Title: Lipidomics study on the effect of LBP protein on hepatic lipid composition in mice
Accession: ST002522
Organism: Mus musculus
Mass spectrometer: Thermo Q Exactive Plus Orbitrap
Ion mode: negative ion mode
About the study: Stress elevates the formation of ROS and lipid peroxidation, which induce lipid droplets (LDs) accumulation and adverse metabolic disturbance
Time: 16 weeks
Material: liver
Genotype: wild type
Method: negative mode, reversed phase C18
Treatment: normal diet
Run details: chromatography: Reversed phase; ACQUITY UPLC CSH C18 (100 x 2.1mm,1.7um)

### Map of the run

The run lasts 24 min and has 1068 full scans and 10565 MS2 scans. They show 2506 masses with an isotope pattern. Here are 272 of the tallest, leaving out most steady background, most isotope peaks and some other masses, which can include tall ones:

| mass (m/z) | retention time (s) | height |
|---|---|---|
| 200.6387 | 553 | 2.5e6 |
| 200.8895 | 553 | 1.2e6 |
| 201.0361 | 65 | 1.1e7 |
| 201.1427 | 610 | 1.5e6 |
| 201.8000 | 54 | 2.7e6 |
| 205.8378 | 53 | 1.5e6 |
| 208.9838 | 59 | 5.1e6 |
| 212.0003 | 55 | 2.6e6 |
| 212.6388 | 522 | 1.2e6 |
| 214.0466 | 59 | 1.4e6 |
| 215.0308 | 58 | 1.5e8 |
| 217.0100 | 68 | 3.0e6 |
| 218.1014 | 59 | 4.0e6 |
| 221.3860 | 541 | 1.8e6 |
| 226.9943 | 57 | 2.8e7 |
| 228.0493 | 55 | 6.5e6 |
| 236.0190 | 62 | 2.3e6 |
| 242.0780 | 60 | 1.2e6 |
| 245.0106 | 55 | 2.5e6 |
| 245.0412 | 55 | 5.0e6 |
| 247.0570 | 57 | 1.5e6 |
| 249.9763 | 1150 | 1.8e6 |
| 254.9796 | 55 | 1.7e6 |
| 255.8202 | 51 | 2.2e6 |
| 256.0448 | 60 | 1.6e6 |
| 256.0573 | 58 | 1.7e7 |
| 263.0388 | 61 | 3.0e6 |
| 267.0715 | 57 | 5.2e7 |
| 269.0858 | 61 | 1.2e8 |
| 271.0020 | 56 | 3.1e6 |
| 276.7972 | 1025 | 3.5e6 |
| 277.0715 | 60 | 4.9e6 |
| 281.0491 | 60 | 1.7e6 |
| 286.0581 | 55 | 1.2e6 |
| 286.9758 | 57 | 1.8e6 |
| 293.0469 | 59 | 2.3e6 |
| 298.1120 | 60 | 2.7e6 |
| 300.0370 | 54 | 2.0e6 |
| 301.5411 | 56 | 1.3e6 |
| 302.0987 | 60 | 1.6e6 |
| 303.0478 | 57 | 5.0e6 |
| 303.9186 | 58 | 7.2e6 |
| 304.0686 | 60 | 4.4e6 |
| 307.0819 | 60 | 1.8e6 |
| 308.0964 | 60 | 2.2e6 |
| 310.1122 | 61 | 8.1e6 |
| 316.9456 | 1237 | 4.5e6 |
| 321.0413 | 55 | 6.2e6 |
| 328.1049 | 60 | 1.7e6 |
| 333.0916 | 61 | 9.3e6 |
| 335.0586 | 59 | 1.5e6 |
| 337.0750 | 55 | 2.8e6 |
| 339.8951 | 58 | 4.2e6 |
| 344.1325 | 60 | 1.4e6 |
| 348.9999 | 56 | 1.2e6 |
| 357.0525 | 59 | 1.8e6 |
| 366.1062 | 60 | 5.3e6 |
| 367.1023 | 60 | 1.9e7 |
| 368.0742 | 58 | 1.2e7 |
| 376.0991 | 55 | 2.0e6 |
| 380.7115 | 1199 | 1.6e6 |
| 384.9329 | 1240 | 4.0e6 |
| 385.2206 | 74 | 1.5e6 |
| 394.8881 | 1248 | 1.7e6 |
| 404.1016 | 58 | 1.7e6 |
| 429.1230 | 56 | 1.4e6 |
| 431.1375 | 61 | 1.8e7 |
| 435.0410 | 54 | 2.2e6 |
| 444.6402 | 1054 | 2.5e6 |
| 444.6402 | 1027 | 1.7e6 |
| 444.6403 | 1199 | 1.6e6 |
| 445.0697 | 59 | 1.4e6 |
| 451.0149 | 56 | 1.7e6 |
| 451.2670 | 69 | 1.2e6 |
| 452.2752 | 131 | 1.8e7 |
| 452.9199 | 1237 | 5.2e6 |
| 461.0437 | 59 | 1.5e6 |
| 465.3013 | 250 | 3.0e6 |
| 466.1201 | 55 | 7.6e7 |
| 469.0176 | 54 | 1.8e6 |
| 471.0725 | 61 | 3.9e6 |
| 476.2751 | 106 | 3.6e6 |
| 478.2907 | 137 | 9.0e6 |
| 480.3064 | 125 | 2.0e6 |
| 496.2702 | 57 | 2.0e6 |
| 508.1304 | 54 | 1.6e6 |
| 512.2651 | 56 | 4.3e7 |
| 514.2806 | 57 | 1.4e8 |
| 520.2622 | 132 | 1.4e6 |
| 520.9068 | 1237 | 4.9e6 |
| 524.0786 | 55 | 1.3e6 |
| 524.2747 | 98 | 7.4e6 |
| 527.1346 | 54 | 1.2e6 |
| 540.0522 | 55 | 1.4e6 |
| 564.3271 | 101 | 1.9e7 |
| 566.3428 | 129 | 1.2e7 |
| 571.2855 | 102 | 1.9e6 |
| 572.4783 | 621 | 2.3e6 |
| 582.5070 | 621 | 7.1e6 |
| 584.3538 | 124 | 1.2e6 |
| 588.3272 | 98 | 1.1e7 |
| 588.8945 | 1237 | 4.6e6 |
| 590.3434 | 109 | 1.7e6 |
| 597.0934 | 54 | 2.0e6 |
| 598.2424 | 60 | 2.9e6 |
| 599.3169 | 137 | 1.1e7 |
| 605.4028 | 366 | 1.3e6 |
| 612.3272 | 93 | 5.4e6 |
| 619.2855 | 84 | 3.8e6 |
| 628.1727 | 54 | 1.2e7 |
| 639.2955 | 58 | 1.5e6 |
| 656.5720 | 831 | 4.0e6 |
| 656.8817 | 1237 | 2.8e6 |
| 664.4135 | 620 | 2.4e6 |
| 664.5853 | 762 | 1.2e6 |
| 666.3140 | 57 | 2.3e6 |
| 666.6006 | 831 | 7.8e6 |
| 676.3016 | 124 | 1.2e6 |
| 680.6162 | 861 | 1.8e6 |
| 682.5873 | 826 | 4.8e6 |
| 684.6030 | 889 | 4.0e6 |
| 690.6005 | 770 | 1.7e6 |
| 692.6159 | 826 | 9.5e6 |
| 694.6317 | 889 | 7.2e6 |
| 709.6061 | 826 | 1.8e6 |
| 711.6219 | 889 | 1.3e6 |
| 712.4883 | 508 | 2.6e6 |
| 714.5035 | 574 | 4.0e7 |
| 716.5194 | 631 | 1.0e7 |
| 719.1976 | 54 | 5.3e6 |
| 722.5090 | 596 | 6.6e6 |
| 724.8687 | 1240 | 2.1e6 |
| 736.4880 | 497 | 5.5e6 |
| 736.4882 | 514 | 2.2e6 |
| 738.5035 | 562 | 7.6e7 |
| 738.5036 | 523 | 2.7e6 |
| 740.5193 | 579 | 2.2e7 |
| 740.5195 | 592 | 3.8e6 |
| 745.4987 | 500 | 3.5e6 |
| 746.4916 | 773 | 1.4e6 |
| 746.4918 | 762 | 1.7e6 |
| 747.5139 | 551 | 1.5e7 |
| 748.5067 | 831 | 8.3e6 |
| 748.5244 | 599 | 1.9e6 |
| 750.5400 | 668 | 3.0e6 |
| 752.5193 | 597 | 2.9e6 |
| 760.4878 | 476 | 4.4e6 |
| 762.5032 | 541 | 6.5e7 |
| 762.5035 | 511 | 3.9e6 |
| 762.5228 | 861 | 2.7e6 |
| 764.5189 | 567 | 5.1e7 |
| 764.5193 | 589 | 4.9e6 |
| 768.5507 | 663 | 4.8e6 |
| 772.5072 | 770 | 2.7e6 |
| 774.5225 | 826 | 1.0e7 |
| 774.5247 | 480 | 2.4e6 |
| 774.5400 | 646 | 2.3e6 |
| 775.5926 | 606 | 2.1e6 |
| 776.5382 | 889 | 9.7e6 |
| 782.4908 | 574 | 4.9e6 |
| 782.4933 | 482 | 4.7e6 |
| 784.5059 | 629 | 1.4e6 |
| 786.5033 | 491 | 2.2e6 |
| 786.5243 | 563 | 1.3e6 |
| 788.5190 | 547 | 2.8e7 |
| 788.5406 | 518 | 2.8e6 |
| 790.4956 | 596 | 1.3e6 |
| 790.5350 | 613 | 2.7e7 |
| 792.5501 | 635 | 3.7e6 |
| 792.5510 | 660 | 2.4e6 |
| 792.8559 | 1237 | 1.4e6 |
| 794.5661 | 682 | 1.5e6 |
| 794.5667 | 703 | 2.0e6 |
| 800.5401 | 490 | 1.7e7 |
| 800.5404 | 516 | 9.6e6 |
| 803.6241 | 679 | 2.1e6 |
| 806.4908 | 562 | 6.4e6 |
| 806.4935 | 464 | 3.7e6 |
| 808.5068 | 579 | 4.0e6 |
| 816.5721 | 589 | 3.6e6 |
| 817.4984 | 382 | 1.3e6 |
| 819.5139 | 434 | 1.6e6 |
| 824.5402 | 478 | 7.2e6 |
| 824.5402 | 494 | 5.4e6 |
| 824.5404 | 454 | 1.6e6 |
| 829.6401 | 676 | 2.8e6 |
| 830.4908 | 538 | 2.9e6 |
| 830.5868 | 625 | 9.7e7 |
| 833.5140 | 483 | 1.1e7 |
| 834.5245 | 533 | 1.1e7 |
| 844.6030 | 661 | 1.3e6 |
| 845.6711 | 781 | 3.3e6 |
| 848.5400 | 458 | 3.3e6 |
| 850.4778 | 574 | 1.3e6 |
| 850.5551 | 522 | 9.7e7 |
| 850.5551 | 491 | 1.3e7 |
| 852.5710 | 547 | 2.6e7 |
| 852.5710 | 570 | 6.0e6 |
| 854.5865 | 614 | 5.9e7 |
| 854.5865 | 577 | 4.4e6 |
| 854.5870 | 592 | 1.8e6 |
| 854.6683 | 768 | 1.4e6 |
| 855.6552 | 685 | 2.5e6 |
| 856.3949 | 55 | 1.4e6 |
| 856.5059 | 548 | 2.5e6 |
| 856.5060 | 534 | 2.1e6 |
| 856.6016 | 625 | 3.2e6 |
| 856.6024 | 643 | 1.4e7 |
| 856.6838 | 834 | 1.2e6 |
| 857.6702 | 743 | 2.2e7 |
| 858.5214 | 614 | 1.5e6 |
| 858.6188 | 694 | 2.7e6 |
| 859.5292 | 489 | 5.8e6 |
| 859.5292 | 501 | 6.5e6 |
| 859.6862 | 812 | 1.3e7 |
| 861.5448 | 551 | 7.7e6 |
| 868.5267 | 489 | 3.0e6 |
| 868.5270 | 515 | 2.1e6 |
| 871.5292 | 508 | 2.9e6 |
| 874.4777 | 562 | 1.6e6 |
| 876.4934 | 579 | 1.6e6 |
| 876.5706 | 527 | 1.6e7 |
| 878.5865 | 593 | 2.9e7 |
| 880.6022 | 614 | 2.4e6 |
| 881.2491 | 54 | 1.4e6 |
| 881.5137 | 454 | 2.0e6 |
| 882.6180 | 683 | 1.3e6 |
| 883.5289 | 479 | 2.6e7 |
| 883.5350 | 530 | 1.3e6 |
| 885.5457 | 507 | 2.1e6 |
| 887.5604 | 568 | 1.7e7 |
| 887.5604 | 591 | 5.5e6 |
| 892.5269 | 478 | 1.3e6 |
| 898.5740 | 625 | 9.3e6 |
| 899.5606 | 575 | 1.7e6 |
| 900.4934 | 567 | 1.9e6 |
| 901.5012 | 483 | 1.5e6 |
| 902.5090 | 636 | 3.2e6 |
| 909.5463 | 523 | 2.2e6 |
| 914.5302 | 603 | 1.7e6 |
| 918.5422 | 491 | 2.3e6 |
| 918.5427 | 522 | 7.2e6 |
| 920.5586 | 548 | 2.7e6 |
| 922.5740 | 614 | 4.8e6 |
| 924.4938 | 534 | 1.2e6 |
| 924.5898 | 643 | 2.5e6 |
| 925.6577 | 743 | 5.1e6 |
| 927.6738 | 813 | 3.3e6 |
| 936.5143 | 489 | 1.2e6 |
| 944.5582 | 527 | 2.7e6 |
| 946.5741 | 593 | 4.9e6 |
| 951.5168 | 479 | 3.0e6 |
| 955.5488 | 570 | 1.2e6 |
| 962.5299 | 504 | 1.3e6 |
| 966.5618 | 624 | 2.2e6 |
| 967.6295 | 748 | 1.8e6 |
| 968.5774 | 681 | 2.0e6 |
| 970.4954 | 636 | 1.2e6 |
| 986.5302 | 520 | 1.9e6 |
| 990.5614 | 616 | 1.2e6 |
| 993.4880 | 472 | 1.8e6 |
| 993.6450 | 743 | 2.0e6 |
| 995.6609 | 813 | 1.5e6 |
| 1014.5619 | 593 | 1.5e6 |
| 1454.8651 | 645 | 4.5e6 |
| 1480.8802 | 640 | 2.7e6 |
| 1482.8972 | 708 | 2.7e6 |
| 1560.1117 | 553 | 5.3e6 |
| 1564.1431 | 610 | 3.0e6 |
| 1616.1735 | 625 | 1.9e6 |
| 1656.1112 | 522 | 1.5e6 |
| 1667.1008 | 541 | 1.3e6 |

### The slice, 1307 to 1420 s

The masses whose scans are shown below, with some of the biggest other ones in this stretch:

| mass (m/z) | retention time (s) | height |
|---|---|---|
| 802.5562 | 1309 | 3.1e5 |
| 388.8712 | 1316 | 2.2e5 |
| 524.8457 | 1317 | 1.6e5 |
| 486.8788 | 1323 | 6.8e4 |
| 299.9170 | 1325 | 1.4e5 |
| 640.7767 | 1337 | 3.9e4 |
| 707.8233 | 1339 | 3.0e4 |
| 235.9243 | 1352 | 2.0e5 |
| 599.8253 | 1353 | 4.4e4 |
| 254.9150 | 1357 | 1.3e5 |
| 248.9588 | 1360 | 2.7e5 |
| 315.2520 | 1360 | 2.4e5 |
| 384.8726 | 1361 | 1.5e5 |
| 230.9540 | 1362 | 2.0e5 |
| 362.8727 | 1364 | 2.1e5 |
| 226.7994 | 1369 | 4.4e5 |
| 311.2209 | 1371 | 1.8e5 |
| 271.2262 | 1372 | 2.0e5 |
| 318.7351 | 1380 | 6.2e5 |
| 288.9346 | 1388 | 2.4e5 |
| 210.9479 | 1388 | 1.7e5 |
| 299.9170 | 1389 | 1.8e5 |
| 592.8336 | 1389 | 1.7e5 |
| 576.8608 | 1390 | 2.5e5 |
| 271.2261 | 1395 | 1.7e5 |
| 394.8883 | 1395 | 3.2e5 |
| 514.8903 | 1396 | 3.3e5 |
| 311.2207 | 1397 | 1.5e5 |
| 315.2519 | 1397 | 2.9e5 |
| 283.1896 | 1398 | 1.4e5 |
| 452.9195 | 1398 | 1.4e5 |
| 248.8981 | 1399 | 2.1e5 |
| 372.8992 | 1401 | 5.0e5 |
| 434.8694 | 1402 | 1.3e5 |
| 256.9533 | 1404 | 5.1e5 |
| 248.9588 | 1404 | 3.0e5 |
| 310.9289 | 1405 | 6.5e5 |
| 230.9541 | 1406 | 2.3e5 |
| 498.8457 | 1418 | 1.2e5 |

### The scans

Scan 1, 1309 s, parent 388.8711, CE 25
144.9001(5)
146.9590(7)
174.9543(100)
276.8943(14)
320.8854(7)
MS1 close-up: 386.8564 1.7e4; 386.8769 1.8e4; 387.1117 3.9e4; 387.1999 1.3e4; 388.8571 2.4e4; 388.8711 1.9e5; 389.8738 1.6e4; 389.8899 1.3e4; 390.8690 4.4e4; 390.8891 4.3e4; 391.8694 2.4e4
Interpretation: Likely inorganic or metal-containing ion.

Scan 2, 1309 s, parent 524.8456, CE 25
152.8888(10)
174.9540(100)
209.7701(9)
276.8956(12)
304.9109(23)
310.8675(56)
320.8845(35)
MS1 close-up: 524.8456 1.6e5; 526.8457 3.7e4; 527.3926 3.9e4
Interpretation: Likely inorganic or metal-containing ion.

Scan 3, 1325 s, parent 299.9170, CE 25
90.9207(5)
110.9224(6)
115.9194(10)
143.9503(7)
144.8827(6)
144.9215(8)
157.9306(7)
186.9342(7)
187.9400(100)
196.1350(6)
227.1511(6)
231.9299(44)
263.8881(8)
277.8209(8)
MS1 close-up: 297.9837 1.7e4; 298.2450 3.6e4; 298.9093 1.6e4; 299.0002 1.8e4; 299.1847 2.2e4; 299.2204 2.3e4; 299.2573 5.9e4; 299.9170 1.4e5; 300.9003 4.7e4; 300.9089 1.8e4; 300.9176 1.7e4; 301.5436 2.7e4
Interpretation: Likely inorganic or metal-containing ion.

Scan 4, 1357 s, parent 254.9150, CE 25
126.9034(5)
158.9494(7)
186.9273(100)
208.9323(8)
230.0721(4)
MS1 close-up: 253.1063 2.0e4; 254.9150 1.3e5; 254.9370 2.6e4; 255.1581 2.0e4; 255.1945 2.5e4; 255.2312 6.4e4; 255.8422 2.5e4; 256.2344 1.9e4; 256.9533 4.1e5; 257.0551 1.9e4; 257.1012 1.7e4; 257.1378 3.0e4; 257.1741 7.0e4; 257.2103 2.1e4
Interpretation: Likely inorganic or metal-containing ion. The spectrum may be mixed.

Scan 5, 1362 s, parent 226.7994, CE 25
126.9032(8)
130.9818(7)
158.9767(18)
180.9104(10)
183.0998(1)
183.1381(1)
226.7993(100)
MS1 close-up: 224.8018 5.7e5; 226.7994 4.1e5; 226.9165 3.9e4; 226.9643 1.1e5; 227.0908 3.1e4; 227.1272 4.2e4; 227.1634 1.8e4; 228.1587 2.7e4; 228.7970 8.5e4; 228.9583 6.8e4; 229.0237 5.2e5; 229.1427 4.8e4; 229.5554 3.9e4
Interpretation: Likely inorganic or metal-containing ion.

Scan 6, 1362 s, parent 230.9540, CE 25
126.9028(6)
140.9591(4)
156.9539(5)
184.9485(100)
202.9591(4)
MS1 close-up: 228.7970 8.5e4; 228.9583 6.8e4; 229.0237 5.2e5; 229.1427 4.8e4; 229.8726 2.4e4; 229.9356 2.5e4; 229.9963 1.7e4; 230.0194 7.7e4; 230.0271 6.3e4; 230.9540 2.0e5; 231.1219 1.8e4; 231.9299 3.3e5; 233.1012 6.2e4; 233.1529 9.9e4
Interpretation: Likely inorganic or metal-containing ion.

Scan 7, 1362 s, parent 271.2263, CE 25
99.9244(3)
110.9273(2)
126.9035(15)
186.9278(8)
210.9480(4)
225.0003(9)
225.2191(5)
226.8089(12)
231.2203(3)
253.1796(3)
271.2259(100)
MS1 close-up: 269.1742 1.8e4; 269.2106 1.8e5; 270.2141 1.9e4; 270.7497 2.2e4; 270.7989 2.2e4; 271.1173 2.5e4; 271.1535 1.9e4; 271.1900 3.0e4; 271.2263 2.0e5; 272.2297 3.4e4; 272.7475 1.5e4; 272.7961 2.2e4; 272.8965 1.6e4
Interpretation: Tentative composition C16H31O3-.

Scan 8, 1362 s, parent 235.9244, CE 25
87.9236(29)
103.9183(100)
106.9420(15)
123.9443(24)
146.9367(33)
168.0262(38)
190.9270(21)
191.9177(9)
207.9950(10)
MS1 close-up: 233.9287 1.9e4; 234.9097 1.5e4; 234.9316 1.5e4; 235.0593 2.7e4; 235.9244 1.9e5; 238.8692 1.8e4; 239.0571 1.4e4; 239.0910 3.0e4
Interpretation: Likely inorganic or metal-containing ion.

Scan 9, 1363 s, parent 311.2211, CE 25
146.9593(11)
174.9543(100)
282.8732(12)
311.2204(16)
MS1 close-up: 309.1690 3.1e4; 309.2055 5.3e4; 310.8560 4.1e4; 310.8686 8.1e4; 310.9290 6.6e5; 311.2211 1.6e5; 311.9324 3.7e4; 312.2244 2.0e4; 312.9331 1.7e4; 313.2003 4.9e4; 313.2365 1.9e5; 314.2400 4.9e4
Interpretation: Tentative composition C18H31O4-. A better scan would help confirm this. Much of the strong signal is not assigned to this ion. The spectrum may be mixed.

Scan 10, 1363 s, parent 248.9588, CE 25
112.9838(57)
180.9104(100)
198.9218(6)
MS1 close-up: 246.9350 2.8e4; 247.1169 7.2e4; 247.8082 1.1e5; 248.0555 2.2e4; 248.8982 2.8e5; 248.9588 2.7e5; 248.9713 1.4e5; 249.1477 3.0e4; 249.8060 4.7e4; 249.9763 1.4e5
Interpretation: Likely inorganic or metal-containing ion. The spectrum may be mixed.

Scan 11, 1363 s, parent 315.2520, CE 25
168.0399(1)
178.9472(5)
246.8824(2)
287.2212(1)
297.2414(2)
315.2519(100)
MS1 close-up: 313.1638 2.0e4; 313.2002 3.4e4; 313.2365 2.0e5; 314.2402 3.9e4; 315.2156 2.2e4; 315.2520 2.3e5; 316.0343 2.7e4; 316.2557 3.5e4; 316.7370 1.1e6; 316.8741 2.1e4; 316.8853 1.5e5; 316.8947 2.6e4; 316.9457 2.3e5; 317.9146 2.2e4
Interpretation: Tentative composition C18H35O4-. A better scan would help confirm this.

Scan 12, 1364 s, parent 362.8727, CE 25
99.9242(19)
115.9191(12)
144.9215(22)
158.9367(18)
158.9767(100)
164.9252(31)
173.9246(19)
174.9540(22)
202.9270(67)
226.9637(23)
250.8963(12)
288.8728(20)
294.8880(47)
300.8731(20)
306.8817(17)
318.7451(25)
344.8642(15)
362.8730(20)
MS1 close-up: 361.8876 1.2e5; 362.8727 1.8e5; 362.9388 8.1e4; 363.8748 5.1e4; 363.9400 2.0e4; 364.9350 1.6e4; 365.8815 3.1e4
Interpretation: Likely inorganic or metal-containing ion.

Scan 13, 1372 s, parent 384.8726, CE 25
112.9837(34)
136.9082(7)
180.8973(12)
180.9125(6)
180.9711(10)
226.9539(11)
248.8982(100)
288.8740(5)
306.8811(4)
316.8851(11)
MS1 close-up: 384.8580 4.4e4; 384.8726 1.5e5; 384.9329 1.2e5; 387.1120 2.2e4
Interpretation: Likely inorganic or metal-containing ion. The spectrum may be mixed.

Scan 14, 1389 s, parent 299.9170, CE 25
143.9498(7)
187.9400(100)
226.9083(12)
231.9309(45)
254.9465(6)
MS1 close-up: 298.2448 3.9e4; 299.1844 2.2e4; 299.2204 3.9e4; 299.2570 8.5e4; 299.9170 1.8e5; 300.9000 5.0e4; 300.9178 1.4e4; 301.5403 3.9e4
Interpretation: Likely inorganic or metal-containing ion.

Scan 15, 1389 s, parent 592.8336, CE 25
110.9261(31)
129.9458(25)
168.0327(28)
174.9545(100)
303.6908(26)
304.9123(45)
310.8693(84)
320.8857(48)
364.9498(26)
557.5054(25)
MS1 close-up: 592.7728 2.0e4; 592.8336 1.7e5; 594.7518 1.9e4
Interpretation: Likely inorganic or metal-containing ion.

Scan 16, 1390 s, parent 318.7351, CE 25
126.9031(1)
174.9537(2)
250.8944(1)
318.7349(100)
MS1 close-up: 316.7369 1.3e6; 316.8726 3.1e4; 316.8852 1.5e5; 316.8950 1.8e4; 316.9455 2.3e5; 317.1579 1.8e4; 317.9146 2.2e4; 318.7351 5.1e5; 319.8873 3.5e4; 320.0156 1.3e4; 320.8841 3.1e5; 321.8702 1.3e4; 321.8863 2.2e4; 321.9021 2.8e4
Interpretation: Likely inorganic or metal-containing ion. A better scan would help confirm this.

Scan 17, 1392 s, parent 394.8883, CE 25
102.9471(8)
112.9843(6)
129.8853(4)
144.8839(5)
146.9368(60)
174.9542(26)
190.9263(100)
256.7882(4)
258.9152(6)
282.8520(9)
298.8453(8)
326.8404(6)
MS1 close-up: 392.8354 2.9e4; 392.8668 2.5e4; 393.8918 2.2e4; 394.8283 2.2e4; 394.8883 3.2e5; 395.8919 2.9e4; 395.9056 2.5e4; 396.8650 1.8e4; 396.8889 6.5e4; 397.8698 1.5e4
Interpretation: Likely inorganic or metal-containing ion.

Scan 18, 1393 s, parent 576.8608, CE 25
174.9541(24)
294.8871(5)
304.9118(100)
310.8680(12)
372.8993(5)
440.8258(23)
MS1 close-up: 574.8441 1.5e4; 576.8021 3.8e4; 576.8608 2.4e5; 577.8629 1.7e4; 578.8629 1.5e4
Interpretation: Likely inorganic or metal-containing ion.

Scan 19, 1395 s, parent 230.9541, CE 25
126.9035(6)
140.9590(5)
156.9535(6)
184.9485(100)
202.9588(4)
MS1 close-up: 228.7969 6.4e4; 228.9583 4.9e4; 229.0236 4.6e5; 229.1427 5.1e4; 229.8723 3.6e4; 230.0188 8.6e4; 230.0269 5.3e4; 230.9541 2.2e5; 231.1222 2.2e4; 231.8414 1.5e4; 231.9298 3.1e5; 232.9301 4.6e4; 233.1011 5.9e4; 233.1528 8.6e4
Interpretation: Likely inorganic or metal-containing ion.

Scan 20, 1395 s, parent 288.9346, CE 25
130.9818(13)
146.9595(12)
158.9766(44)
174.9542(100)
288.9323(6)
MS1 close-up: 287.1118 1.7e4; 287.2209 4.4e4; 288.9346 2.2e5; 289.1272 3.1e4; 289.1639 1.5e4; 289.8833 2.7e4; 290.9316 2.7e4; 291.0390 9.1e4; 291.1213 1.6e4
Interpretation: Likely inorganic or metal-containing ion.

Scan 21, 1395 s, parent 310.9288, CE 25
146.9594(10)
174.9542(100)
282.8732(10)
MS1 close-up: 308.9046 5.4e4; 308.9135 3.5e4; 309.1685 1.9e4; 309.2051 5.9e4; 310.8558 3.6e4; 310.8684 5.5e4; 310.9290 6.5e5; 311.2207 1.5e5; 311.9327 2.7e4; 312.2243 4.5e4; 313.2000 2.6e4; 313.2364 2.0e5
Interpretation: Likely inorganic or metal-containing ion.

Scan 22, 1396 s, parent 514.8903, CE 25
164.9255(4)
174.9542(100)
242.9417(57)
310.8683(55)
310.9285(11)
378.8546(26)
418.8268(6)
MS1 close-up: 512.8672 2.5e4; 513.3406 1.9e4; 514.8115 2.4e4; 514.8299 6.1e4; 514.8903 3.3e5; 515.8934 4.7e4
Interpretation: Likely inorganic or metal-containing ion.

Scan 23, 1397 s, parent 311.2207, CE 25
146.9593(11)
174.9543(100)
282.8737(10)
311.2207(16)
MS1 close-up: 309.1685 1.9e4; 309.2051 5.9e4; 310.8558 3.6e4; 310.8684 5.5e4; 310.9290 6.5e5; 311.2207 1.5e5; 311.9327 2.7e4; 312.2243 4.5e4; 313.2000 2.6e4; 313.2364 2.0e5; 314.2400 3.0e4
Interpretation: Tentative composition C18H31O4-. The call may need more than this one scan. Much of the strong signal is not assigned to this ion. The spectrum may be mixed.

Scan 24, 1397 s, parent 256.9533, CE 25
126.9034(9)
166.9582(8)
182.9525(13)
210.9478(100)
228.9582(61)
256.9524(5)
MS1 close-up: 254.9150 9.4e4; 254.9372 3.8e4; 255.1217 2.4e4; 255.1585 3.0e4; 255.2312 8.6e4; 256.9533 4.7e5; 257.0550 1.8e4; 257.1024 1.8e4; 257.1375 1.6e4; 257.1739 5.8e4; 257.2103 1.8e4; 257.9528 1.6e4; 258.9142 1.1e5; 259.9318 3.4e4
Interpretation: Likely inorganic or metal-containing ion.

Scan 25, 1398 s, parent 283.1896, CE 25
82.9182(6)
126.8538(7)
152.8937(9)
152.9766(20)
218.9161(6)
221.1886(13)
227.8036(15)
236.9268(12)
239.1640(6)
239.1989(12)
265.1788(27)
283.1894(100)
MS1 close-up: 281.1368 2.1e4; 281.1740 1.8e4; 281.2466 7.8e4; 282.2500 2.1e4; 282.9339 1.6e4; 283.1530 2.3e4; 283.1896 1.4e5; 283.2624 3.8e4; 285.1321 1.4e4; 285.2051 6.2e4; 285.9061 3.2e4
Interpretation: Tentative composition C16H27O4-.

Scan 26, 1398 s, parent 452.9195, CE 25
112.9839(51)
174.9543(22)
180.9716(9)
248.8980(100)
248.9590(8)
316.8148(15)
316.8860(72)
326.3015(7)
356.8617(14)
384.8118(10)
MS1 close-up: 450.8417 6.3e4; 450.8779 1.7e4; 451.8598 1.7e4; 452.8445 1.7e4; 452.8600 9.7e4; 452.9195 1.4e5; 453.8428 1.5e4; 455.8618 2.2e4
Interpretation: Likely inorganic or metal-containing ion.

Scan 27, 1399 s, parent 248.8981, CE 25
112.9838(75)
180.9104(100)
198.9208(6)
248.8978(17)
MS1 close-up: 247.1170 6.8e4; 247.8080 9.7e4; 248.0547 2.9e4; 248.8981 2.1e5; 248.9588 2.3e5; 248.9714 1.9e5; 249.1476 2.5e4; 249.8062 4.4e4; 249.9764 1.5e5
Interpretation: Likely inorganic or metal-containing ion. The spectrum may be mixed.

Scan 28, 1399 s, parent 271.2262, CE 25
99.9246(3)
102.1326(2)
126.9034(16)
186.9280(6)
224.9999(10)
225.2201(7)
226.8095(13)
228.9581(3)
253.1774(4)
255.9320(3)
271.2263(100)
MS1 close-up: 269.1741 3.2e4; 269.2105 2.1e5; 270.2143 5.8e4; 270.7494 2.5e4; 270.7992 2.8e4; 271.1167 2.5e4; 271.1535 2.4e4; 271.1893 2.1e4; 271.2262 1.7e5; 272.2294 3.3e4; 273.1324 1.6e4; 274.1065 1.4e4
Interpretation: Tentative composition C16H31O3-.

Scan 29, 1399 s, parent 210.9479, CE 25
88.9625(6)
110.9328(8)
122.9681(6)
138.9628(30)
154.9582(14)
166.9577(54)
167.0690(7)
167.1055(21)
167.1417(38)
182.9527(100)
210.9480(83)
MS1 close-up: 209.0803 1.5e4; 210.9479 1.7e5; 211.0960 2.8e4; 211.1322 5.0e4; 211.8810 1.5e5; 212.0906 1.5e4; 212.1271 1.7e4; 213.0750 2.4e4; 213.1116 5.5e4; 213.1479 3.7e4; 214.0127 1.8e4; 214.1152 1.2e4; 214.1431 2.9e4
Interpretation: Likely inorganic or metal-containing ion.

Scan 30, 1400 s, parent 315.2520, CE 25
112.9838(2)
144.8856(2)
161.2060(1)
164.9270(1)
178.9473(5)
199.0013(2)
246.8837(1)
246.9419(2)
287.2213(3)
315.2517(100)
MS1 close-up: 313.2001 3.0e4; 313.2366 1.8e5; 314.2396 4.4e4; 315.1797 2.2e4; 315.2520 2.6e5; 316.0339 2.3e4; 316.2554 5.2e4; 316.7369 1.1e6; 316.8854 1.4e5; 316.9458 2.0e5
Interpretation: Tentative composition C18H35O4-. A better scan would help confirm this.

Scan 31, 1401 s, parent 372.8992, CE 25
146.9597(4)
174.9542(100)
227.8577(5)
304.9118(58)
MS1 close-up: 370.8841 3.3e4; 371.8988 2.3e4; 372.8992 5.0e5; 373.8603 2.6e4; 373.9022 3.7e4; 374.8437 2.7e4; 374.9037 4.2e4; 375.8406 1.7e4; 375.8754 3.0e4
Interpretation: Likely inorganic or metal-containing ion.

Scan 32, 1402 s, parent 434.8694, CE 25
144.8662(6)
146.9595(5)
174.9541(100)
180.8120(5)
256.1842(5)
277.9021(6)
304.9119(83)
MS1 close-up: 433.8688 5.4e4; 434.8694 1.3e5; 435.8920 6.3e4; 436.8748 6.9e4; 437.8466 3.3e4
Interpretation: Likely inorganic or metal-containing ion.

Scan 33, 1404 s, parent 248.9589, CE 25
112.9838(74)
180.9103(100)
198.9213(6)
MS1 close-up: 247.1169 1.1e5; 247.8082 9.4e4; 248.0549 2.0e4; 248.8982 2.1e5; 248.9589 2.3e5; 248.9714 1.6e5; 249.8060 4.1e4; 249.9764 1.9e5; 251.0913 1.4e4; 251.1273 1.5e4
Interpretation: Likely inorganic or metal-containing ion. The spectrum may be mixed.

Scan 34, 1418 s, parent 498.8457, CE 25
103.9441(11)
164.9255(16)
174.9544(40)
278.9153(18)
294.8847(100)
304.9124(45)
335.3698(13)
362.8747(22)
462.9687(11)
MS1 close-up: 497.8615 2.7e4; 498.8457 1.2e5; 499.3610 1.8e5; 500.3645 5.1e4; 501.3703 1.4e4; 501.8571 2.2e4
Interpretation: Likely inorganic or metal-containing ion.

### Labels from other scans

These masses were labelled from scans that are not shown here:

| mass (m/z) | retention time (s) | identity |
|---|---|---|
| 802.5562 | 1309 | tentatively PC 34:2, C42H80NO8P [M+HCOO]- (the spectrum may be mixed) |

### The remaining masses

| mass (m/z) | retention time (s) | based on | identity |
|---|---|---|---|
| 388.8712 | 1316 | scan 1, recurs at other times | probably an inorganic or metal-containing ion (perhaps background, or a peak's tail) |
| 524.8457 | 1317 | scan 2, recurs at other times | probably an inorganic or metal-containing ion (perhaps background, or a peak's tail) |
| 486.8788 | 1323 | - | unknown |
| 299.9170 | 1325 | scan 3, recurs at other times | probably an inorganic or metal-containing ion (perhaps background, or a peak's tail) |
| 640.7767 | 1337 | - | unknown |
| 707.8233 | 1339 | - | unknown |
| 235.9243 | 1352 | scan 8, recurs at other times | probably an inorganic or metal-containing ion (perhaps background, or a peak's tail) |
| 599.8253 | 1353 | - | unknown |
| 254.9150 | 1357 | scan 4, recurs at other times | probably an inorganic or metal-containing ion (perhaps background, or a peak's tail) |
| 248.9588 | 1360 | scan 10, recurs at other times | probably an inorganic or metal-containing ion (perhaps background, or a peak's tail) |
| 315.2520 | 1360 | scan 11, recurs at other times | tentatively C18H35O4- (perhaps background, or a peak's tail) |
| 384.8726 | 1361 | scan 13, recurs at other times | probably an inorganic or metal-containing ion (perhaps background, or a peak's tail) |
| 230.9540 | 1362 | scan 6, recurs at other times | probably an inorganic or metal-containing ion (perhaps background, or a peak's tail) |
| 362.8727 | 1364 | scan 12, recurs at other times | probably an inorganic or metal-containing ion (perhaps background, or a peak's tail) |
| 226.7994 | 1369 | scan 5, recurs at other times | probably an inorganic or metal-containing ion (perhaps background, or a peak's tail) |
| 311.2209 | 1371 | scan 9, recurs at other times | tentatively C18H31O4- (the spectrum may be mixed) (perhaps background, or a peak's tail) |
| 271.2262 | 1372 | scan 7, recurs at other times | tentatively C16H31O3- (perhaps background, or a peak's tail) |
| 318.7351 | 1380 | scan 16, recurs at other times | probably an inorganic or metal-containing ion (perhaps background, or a peak's tail) |
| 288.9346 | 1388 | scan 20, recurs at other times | probably an inorganic or metal-containing ion (perhaps background, or a peak's tail) |
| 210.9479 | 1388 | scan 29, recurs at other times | probably an inorganic or metal-containing ion (perhaps background, or a peak's tail) |
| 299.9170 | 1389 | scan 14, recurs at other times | probably an inorganic or metal-containing ion (perhaps background, or a peak's tail) |
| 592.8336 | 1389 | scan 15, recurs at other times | probably an inorganic or metal-containing ion (perhaps background, or a peak's tail) |
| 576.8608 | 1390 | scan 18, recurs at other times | probably an inorganic or metal-containing ion (perhaps background, or a peak's tail) |
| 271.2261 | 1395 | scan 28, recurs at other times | tentatively C16H31O3- (perhaps background, or a peak's tail) |
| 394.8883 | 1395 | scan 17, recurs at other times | probably an inorganic or metal-containing ion (perhaps background, or a peak's tail) |
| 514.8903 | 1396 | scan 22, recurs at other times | probably an inorganic or metal-containing ion (perhaps background, or a peak's tail) |
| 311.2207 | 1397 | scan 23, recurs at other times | tentatively C18H31O4- (the spectrum may be mixed) (perhaps background, or a peak's tail) |
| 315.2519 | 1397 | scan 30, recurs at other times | tentatively C18H35O4- (perhaps background, or a peak's tail) |
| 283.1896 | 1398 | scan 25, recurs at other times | tentatively C16H27O4- (perhaps background, or a peak's tail) |
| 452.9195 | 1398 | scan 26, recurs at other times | probably an inorganic or metal-containing ion (perhaps background, or a peak's tail) |
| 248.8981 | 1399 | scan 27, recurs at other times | probably an inorganic or metal-containing ion (perhaps background, or a peak's tail) |
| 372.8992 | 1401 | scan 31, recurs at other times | probably an inorganic or metal-containing ion (perhaps background, or a peak's tail) |
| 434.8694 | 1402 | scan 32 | probably an inorganic or metal-containing ion |
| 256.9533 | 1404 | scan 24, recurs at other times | probably an inorganic or metal-containing ion (perhaps background, or a peak's tail) |
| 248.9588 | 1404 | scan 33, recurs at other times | probably an inorganic or metal-containing ion (perhaps background, or a peak's tail) |
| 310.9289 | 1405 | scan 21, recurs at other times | probably an inorganic or metal-containing ion (perhaps background, or a peak's tail) |
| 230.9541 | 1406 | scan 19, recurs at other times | probably an inorganic or metal-containing ion (perhaps background, or a peak's tail) |
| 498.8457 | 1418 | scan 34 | probably an inorganic or metal-containing ion |